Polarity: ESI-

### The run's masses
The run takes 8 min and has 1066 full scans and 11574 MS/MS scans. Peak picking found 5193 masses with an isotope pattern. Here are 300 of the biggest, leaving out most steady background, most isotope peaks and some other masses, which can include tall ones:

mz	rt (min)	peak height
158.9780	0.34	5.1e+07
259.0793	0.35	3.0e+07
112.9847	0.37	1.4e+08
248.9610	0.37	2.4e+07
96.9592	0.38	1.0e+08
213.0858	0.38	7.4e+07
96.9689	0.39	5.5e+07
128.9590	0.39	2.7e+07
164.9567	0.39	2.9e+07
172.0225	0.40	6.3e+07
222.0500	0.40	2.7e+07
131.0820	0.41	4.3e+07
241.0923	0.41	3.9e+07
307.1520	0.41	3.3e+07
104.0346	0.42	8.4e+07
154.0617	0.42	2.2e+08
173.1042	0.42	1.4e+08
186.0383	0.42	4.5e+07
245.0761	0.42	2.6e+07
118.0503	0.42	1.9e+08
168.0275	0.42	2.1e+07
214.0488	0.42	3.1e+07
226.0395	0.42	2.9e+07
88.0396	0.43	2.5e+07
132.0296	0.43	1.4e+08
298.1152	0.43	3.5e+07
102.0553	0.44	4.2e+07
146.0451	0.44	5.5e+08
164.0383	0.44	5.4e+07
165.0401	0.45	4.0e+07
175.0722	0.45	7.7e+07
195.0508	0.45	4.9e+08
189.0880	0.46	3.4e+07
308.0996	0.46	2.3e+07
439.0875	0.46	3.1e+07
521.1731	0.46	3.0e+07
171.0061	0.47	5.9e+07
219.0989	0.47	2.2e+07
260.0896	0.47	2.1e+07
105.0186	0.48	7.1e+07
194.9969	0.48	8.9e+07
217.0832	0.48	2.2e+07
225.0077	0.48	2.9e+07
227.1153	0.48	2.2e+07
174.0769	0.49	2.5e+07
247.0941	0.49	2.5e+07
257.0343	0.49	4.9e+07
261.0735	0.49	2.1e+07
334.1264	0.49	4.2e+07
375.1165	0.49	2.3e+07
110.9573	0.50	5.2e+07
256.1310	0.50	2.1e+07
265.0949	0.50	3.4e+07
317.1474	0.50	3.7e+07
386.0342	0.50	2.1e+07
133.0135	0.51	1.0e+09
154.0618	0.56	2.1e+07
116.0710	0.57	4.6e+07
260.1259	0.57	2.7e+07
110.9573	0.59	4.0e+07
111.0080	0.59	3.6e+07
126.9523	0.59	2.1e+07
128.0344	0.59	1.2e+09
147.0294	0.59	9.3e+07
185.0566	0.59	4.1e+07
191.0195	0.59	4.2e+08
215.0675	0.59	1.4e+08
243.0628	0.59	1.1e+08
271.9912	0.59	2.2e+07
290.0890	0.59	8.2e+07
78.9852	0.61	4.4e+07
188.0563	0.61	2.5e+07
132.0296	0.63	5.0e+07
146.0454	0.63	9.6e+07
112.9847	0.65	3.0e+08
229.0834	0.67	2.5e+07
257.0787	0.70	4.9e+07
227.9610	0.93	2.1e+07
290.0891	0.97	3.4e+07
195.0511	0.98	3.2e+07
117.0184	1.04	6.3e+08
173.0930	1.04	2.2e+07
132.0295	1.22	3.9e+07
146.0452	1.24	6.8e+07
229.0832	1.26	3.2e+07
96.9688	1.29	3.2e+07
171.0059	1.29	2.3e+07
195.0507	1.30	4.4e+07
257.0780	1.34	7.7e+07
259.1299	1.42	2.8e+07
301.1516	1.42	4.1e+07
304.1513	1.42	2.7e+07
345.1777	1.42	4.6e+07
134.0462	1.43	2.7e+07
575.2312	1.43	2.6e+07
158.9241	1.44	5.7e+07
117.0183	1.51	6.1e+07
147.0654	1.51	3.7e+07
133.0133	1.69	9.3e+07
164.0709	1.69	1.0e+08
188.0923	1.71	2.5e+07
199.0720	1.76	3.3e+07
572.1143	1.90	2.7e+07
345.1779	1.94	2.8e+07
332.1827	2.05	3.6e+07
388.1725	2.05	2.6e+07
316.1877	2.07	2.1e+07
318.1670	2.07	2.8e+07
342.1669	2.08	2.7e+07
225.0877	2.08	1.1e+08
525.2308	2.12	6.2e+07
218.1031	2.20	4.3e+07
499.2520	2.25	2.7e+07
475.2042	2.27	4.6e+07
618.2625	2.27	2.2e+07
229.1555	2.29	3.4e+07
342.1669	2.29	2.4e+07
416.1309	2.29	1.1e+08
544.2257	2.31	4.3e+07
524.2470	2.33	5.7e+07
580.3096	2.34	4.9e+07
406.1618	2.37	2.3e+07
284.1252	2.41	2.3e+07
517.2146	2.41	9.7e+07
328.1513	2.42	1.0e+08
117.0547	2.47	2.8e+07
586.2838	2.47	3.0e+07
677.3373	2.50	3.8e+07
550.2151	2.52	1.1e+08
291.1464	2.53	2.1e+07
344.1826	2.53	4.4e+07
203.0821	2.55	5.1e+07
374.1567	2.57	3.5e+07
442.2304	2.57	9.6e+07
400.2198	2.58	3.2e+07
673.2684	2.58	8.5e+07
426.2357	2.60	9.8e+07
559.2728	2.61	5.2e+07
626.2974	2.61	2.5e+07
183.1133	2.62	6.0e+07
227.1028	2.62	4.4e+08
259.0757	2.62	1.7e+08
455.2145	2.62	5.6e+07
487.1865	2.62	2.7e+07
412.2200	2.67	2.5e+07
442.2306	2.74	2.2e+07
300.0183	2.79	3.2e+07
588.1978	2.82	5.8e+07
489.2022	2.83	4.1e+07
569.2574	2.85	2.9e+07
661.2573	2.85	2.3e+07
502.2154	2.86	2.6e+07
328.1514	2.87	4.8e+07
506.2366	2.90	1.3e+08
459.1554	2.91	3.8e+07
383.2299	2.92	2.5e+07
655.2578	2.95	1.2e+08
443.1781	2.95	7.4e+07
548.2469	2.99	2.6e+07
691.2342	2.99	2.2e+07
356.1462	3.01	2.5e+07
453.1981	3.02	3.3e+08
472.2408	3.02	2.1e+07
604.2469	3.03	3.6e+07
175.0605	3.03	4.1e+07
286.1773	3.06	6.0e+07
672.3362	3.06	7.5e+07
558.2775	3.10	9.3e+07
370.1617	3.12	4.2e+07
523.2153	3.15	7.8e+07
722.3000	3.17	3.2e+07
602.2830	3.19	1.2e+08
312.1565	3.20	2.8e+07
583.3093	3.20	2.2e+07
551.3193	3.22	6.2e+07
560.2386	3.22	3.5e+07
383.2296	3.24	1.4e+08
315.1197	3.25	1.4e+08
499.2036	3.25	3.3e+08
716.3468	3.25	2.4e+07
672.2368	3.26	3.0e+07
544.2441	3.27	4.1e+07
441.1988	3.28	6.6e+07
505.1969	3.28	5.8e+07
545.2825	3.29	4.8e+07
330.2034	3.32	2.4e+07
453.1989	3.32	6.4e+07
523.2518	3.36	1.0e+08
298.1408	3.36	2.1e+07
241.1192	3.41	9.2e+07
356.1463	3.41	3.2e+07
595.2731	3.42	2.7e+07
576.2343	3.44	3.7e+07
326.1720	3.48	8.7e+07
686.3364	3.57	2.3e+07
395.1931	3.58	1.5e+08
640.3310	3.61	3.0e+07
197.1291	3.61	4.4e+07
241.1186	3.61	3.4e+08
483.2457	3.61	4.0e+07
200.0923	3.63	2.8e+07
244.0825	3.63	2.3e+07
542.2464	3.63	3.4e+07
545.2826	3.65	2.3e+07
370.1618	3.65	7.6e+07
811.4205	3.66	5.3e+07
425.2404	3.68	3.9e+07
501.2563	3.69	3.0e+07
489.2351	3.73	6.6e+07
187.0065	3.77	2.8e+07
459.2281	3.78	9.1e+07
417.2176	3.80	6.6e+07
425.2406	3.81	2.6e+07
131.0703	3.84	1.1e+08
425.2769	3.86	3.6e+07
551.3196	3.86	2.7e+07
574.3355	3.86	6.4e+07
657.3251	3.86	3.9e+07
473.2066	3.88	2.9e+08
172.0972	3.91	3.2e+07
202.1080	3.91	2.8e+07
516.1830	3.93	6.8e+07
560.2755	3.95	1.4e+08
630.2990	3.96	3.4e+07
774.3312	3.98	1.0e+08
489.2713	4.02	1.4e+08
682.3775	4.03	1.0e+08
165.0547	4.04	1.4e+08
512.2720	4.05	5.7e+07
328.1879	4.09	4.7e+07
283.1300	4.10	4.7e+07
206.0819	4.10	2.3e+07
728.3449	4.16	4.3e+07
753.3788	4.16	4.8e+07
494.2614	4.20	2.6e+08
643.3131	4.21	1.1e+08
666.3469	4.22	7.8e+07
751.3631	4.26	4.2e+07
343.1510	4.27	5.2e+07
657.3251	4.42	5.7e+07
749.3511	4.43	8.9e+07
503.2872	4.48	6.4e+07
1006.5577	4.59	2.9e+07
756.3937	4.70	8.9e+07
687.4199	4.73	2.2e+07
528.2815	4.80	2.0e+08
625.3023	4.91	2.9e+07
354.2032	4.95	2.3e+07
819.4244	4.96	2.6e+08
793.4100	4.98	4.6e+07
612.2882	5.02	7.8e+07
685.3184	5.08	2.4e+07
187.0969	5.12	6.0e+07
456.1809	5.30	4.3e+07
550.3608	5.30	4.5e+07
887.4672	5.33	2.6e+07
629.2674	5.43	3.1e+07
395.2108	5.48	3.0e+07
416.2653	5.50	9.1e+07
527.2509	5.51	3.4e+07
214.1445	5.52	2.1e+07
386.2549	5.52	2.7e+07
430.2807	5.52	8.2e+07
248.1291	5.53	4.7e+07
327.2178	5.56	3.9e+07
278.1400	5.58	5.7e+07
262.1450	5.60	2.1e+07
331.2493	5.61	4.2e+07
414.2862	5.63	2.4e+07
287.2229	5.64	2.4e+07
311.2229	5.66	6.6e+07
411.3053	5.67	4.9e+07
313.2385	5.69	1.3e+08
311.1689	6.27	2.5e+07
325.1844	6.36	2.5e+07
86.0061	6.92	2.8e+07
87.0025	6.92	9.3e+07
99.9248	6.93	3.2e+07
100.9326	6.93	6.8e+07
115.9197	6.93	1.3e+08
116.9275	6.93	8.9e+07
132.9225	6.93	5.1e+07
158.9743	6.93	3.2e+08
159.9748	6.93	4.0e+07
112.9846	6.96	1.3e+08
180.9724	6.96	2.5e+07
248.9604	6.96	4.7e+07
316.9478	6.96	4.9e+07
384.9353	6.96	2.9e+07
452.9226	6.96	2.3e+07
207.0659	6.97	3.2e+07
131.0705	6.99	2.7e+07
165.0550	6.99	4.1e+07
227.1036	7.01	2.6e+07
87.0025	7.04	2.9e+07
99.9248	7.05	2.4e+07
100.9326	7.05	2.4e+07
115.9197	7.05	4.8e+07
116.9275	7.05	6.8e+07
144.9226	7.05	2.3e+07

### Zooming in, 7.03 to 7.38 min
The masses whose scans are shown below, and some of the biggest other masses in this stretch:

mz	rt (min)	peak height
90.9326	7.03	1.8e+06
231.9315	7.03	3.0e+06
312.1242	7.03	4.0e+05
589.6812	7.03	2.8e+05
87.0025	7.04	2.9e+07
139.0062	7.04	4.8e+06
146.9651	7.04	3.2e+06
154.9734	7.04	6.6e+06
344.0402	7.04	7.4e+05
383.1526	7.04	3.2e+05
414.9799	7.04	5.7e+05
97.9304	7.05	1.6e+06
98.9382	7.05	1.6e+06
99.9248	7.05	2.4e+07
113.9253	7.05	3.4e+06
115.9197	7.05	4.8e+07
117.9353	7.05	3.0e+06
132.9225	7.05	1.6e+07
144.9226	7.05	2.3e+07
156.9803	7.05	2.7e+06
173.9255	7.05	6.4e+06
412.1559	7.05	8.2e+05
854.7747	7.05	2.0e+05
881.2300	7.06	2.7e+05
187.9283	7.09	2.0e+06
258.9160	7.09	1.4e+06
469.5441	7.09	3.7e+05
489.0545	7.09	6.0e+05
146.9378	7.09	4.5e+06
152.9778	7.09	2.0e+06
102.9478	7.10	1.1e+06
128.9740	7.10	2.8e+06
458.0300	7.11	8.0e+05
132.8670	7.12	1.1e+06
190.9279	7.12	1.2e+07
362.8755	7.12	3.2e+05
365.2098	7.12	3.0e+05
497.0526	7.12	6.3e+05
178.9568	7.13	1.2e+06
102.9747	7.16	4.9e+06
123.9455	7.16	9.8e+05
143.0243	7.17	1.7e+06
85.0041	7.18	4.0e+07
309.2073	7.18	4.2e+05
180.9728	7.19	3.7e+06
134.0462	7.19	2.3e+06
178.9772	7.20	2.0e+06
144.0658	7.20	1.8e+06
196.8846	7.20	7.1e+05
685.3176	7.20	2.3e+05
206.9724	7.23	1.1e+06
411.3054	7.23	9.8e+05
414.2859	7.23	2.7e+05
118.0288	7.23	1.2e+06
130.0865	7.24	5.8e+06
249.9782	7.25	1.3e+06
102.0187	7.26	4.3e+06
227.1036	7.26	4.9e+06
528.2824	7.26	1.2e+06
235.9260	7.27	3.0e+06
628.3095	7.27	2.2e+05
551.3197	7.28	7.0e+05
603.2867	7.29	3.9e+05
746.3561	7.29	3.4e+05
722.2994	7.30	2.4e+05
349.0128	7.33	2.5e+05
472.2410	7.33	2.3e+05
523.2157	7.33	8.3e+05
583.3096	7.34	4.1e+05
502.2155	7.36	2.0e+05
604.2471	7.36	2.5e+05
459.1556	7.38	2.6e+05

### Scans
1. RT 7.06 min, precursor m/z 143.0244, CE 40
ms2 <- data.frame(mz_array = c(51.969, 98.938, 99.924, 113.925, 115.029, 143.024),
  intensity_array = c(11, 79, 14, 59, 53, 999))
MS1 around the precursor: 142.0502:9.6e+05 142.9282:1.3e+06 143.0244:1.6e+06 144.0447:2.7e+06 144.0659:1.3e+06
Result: Reads as inorganic or metal-containing ion. Estimated probability 0.65.

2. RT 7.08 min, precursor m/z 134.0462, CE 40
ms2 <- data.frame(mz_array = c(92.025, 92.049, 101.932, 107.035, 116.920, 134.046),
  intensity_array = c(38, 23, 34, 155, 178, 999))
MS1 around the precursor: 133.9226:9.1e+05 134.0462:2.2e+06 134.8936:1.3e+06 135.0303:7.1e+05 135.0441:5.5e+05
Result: The ion is C5H4N5-.

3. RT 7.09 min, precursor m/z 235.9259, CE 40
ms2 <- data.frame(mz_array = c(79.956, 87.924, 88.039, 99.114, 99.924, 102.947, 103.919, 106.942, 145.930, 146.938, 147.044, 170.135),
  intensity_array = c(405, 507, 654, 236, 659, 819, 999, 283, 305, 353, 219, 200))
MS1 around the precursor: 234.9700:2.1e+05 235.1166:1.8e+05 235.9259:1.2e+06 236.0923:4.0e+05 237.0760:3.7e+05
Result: Reads as inorganic or metal-containing ion. Estimated probability 0.65.

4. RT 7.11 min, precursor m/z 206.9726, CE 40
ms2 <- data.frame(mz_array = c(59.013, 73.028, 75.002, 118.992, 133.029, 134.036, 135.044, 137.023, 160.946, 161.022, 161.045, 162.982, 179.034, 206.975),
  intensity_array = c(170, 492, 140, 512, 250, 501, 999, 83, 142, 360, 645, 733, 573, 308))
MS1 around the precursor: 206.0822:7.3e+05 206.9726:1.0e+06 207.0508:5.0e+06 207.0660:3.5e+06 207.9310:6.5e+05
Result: Losses from the precursor: CO2 to 162.982. The spectrum may be mixed.

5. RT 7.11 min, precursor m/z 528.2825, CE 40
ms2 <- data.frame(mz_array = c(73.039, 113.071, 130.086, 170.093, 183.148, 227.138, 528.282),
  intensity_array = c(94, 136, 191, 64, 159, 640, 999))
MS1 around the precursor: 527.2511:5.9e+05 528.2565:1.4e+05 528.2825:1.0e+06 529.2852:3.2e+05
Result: Ion C27H38N5O6-, likely [M-H]- of C27H39N5O6; structure open. Estimated probability 0.98.
Peak assignments: 73.039 C2H5N2O-; 113.071 C5H9N2O-; 130.086 C6H12NO2-; 183.148 C10H19N2O-; 227.138 C11H19N2O3-; 528.282 C27H38N5O6- (precursor)
Chance of each structure for C27H39N5O6 [M-H]-: 0.16 CC(C)CC(NC(=O)C1CCCN1C(=O)C(Cc1ccccc1)NC(=O)C1CCCN1C(=O)CN)C(=O)O; 0.08 CCC(C)C(NC(=O)C1CCCN1C(=O)C(Cc1ccccc1)NC(=O)C1CCCN1C(=O)CN)C(=O)O; 0.76 not listed

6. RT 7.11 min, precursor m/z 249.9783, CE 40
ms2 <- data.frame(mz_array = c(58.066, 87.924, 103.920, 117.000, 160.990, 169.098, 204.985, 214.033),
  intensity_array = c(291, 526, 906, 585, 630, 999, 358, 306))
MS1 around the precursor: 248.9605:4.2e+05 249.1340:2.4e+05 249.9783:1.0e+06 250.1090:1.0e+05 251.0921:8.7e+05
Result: Likely iron adduct ion: FeC7H6N4O3-. Estimated probability 0.63.

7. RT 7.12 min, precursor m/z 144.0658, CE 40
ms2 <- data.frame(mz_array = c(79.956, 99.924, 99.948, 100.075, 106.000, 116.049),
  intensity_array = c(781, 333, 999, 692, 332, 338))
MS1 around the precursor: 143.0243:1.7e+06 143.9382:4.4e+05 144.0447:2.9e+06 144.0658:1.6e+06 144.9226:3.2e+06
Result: Ion formula probably C6H10NO3-. The spectrum may be mixed.

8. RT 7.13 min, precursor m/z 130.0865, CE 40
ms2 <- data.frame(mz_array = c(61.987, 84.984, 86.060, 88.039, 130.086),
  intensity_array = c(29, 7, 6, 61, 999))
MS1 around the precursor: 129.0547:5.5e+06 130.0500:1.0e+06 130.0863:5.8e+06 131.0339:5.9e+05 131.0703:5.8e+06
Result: Ion formula probably C6H12NO2-. Estimated probability 0.81.
Peak assignments: 86.060 C4H8NO- (loss of C2H4O); 88.039 C3H6NO2- (loss of C3H6); 130.086 C6H12NO2- (precursor)

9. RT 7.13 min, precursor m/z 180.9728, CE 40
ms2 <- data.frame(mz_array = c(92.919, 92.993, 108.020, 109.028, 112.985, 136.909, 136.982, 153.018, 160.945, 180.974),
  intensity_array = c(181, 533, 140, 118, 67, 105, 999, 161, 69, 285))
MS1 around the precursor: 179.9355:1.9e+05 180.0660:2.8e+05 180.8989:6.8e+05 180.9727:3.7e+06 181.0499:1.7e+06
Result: Reads as inorganic or metal-containing ion. This scan alone may not settle the call. Estimated probability 0.78.

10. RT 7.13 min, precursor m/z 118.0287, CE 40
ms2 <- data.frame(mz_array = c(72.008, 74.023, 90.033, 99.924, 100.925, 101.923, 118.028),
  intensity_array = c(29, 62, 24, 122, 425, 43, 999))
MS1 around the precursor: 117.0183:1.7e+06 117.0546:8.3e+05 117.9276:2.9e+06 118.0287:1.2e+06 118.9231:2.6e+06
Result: Unassigned. The spectrum may be mixed.

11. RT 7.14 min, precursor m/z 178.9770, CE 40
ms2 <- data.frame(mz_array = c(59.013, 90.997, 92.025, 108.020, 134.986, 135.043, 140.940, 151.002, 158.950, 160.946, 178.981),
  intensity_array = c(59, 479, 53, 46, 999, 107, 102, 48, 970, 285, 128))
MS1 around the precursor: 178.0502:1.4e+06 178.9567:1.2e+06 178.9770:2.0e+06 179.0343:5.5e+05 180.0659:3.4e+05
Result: Reads as inorganic or metal-containing ion. Estimated probability 0.80. The spectrum may be mixed.

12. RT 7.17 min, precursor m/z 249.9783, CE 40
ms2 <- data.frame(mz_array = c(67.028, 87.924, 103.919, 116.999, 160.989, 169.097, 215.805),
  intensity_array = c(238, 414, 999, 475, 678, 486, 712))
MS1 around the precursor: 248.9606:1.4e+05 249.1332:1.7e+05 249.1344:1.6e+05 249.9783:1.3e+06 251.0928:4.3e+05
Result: Likely iron adduct ion: FeC7H6N4O3-. Estimated probability 0.63.

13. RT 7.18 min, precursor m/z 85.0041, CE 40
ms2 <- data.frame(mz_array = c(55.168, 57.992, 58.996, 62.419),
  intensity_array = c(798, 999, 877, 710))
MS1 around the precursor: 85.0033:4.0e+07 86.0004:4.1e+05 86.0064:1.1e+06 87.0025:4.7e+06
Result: Ion C2HN2O2-, likely [M-H]- of C2H2N2O2; structure open. Much of the strong signal is not assigned to this ion.

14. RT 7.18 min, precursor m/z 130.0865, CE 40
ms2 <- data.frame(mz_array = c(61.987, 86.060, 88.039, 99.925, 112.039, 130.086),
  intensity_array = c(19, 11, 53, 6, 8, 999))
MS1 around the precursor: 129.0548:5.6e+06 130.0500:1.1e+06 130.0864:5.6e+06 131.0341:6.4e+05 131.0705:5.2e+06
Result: The ion is C6H12NO2-. Estimated probability 1.00. Class: Carboxylic acids and derivatives.
Peak assignments: 86.060 C4H8NO- (loss of C2H4O); 88.039 C3H6NO2- (loss of C3H6); 130.086 C6H12NO2- (precursor)

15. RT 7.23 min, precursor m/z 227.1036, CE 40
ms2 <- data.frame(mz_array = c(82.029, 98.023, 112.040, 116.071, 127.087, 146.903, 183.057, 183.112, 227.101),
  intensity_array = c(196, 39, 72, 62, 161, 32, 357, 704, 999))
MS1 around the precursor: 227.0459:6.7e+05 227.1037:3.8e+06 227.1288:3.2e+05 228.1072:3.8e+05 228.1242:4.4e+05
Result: [M-H]- of C10H16N2O4; probably Pyroglutamylvaline, CC(C)C(NC(=O)C1CCC(=O)N1)C(=O)O or a near isomer. Estimated probability 0.75. Class: Carboxylic acids and derivatives.
Peak assignments: 82.029 C4H4NO- (loss of C6H11NO3); 98.023 C4H4NO2- (loss of C6H11NO2); 112.040 C5H6NO2- (loss of C5H9NO2); 116.071 C5H10NO2- (loss of C5H5NO2); 127.087 C6H11N2O- (loss of C4H4O3); 183.112 C9H15N2O2- (loss of CO2); 227.101 C10H15N2O4- (precursor)

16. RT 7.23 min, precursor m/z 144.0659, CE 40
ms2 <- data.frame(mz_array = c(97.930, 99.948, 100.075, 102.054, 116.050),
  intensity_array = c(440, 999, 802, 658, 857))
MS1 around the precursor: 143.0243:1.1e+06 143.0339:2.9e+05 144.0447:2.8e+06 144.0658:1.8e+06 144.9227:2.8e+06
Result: Ion formula probably C6H10NO3-. The spectrum may be mixed.

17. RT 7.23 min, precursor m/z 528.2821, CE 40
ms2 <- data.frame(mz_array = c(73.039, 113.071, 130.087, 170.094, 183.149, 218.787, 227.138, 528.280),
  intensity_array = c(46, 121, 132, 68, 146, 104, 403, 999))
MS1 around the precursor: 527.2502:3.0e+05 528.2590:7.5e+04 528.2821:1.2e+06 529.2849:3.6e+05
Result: Ion C27H38N5O6-, likely [M-H]- of C27H39N5O6; structure open. Estimated probability 0.96.
Peak assignments: 73.039 C2H5N2O-; 113.071 C5H9N2O-; 130.087 C6H12NO2-; 183.149 C10H19N2O-; 227.138 C11H19N2O3-; 528.280 C27H38N5O6- (precursor)
Chance of each structure for C27H39N5O6 [M-H]-: 0.16 CC(C)CC(NC(=O)C1CCCN1C(=O)C(Cc1ccccc1)NC(=O)C1CCCN1C(=O)CN)C(=O)O; 0.08 CCC(C)C(NC(=O)C1CCCN1C(=O)C(Cc1ccccc1)NC(=O)C1CCCN1C(=O)CN)C(=O)O; 0.76 not listed

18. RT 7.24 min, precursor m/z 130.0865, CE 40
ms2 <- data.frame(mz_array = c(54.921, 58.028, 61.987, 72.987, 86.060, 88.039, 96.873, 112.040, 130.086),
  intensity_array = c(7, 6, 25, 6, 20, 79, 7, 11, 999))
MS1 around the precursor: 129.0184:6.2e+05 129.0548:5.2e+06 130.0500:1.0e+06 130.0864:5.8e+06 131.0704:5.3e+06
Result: The ion is C6H12NO2-. Estimated probability 1.00. Class: Carboxylic acids and derivatives.
Peak assignments: 58.028 C2H4NO- (loss of C4H8O); 86.060 C4H8NO- (loss of C2H4O); 88.039 C3H6NO2- (loss of C3H6); 130.086 C6H12NO2- (precursor)

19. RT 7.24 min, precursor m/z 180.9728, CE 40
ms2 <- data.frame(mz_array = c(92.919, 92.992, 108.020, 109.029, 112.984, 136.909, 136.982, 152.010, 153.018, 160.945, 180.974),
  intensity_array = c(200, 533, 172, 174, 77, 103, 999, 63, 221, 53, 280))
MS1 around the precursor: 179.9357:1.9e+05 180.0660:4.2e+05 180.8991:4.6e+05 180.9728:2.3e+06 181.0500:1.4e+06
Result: Reads as inorganic or metal-containing ion. This scan alone may not settle the call. Estimated probability 0.78.

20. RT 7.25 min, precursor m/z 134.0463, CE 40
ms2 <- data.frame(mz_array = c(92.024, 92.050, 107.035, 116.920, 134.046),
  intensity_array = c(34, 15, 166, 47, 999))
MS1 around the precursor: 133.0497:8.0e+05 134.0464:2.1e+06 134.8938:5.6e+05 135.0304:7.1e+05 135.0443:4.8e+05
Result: The ion is C5H4N5-. This scan alone may not settle the call. Estimated probability 0.97.
Peak assignments: 92.024 C4H2N3- (loss of CH2N2); 107.035 C4H3N4- (loss of HCN); 134.046 C5H4N5- (precursor)

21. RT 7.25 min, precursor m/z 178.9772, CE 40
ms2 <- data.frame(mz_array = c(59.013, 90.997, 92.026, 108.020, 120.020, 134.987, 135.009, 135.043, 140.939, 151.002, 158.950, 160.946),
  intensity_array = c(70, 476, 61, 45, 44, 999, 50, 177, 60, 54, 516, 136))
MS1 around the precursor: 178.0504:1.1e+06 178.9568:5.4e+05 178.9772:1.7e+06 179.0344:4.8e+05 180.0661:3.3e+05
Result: Reads as inorganic or metal-containing ion. Estimated probability 0.80.

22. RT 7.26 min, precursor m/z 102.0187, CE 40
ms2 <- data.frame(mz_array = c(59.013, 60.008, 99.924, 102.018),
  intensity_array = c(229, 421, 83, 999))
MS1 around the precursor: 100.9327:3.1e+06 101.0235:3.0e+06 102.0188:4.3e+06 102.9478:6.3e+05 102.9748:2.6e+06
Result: Ion formula probably C3H4NO3-. Estimated probability 0.83.
Peak assignments: 59.013 C2H3O2- (loss of HNCO); 60.008 CH2NO2- (loss of C2H2O); 102.018 C3H4NO3- (precursor)

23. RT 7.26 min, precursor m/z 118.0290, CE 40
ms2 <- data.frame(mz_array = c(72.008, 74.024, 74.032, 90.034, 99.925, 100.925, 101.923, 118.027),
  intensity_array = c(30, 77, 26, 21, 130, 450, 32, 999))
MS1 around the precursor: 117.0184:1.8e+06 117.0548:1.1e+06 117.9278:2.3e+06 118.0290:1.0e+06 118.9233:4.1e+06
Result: Unassigned. The spectrum may be mixed.

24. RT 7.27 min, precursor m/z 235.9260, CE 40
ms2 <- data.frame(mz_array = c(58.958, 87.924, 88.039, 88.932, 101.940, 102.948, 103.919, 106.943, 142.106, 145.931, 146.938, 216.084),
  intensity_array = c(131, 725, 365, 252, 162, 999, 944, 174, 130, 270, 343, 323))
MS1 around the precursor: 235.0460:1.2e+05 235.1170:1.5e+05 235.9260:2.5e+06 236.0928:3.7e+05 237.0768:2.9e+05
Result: Reads as inorganic or metal-containing ion. Estimated probability 0.80.

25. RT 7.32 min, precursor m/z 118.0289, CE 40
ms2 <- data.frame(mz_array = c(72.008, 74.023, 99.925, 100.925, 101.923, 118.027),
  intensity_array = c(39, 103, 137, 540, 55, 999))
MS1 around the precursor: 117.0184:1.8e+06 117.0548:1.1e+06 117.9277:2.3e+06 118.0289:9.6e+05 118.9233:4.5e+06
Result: No annotation. The spectrum may be mixed.

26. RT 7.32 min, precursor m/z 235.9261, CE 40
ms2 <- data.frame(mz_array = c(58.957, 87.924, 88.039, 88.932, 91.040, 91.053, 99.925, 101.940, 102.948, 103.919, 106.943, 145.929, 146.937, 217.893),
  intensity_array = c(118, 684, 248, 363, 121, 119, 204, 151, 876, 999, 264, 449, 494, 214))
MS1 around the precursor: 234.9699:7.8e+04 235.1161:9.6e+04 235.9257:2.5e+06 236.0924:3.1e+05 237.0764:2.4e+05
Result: Reads as inorganic or metal-containing ion. Estimated probability 0.80.

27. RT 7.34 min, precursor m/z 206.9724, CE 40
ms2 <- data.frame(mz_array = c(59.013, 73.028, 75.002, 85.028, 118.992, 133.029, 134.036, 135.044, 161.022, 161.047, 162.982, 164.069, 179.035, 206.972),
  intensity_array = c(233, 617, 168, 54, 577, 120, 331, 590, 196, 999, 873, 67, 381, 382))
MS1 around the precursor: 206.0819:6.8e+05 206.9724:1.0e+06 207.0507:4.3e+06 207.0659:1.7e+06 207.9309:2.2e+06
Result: Losses from the precursor: CO2 to 162.982. Small ions: 59.013 C2H3O2-. The spectrum may be mixed.

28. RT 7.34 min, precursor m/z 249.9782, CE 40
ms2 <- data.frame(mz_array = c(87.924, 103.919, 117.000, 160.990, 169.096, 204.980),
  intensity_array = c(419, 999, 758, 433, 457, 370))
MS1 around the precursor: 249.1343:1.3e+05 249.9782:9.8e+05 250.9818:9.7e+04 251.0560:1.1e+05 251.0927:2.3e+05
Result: Likely iron adduct ion: FeC7H6N4O3-. Estimated probability 0.63.

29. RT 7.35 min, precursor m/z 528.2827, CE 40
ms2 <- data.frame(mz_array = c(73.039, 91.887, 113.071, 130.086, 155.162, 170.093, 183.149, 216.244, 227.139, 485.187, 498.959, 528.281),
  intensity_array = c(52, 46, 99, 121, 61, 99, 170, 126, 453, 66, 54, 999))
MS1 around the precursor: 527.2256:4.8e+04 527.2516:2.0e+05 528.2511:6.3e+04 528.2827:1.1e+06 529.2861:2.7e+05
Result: Ion C27H38N5O6-, likely [M-H]- of C27H39N5O6; structure open. Estimated probability 0.93. Class: Polypeptides. This scan alone may not settle the call.
Peak assignments: 113.071 C5H9N2O-; 130.086 C6H12NO2-; 170.093 C7H12N3O2-; 183.149 C10H19N2O-; 216.244 C12H30N3-; 227.139 C11H19N2O3-; 528.281 C27H38N5O6- (precursor)
Chance of each structure for C27H39N5O6 [M-H]-: 0.15 CC(C)CC(NC(=O)C1CCCN1C(=O)C(Cc1ccccc1)NC(=O)C1CCCN1C(=O)CN)C(=O)O; 0.08 CCC(C)C(NC(=O)C1CCCN1C(=O)C(Cc1ccccc1)NC(=O)C1CCCN1C(=O)CN)C(=O)O; 0.77 not listed

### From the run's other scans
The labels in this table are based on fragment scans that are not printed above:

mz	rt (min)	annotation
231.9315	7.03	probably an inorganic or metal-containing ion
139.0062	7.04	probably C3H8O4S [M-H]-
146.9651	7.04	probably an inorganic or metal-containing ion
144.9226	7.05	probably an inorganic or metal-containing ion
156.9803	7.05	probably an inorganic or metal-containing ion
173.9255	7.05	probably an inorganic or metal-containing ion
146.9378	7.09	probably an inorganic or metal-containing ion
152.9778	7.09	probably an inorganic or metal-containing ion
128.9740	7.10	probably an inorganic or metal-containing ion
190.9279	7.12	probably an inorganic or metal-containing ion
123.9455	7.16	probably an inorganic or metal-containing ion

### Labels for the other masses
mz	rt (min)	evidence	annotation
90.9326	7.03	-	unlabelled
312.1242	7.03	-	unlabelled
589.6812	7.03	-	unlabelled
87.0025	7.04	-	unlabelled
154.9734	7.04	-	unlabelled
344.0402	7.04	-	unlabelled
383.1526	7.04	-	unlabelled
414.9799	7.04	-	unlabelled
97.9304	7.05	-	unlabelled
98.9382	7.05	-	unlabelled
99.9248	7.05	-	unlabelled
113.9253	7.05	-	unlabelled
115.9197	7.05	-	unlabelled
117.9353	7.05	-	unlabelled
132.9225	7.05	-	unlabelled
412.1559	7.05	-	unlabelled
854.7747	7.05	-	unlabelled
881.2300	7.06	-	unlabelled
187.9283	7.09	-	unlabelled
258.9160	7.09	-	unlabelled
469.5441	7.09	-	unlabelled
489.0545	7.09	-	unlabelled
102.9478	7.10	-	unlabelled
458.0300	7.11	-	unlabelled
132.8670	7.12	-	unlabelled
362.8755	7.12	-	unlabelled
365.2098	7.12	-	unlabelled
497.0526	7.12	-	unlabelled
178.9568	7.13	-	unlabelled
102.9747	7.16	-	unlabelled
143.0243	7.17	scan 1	probably an inorganic or metal-containing ion
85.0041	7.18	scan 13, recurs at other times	probably C2H2N2O2 [M-H]- (the spectrum may be mixed) (perhaps background, or a peak's tail)
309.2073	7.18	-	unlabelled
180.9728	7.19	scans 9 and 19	probably an inorganic or metal-containing ion
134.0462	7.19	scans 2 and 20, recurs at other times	probably C5H4N5- (perhaps background, or a peak's tail)
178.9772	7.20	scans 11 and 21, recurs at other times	probably an inorganic or metal-containing ion (perhaps background, or a peak's tail)
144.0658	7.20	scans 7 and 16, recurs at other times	tentatively C6H10NO3- (the spectrum may be mixed) (perhaps background, or a peak's tail)
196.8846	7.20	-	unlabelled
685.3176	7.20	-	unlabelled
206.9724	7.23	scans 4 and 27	unlabelled
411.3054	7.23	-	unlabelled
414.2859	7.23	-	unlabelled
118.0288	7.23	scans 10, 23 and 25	unlabelled
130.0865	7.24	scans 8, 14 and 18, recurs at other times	tentatively C6H12NO2- (perhaps background, or a peak's tail)
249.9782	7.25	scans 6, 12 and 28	probably an iron adduct ion
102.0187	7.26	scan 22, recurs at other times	tentatively C3H4NO3- (perhaps background, or a peak's tail)
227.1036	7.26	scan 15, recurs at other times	likely Pyroglutamylvaline or an isomer, C10H16N2O4 [M-H]- (perhaps background, or a peak's tail)
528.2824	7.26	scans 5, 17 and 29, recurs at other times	probably C27H39N5O6 [M-H]- (perhaps background, or a peak's tail)
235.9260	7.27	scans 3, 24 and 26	probably an inorganic or metal-containing ion
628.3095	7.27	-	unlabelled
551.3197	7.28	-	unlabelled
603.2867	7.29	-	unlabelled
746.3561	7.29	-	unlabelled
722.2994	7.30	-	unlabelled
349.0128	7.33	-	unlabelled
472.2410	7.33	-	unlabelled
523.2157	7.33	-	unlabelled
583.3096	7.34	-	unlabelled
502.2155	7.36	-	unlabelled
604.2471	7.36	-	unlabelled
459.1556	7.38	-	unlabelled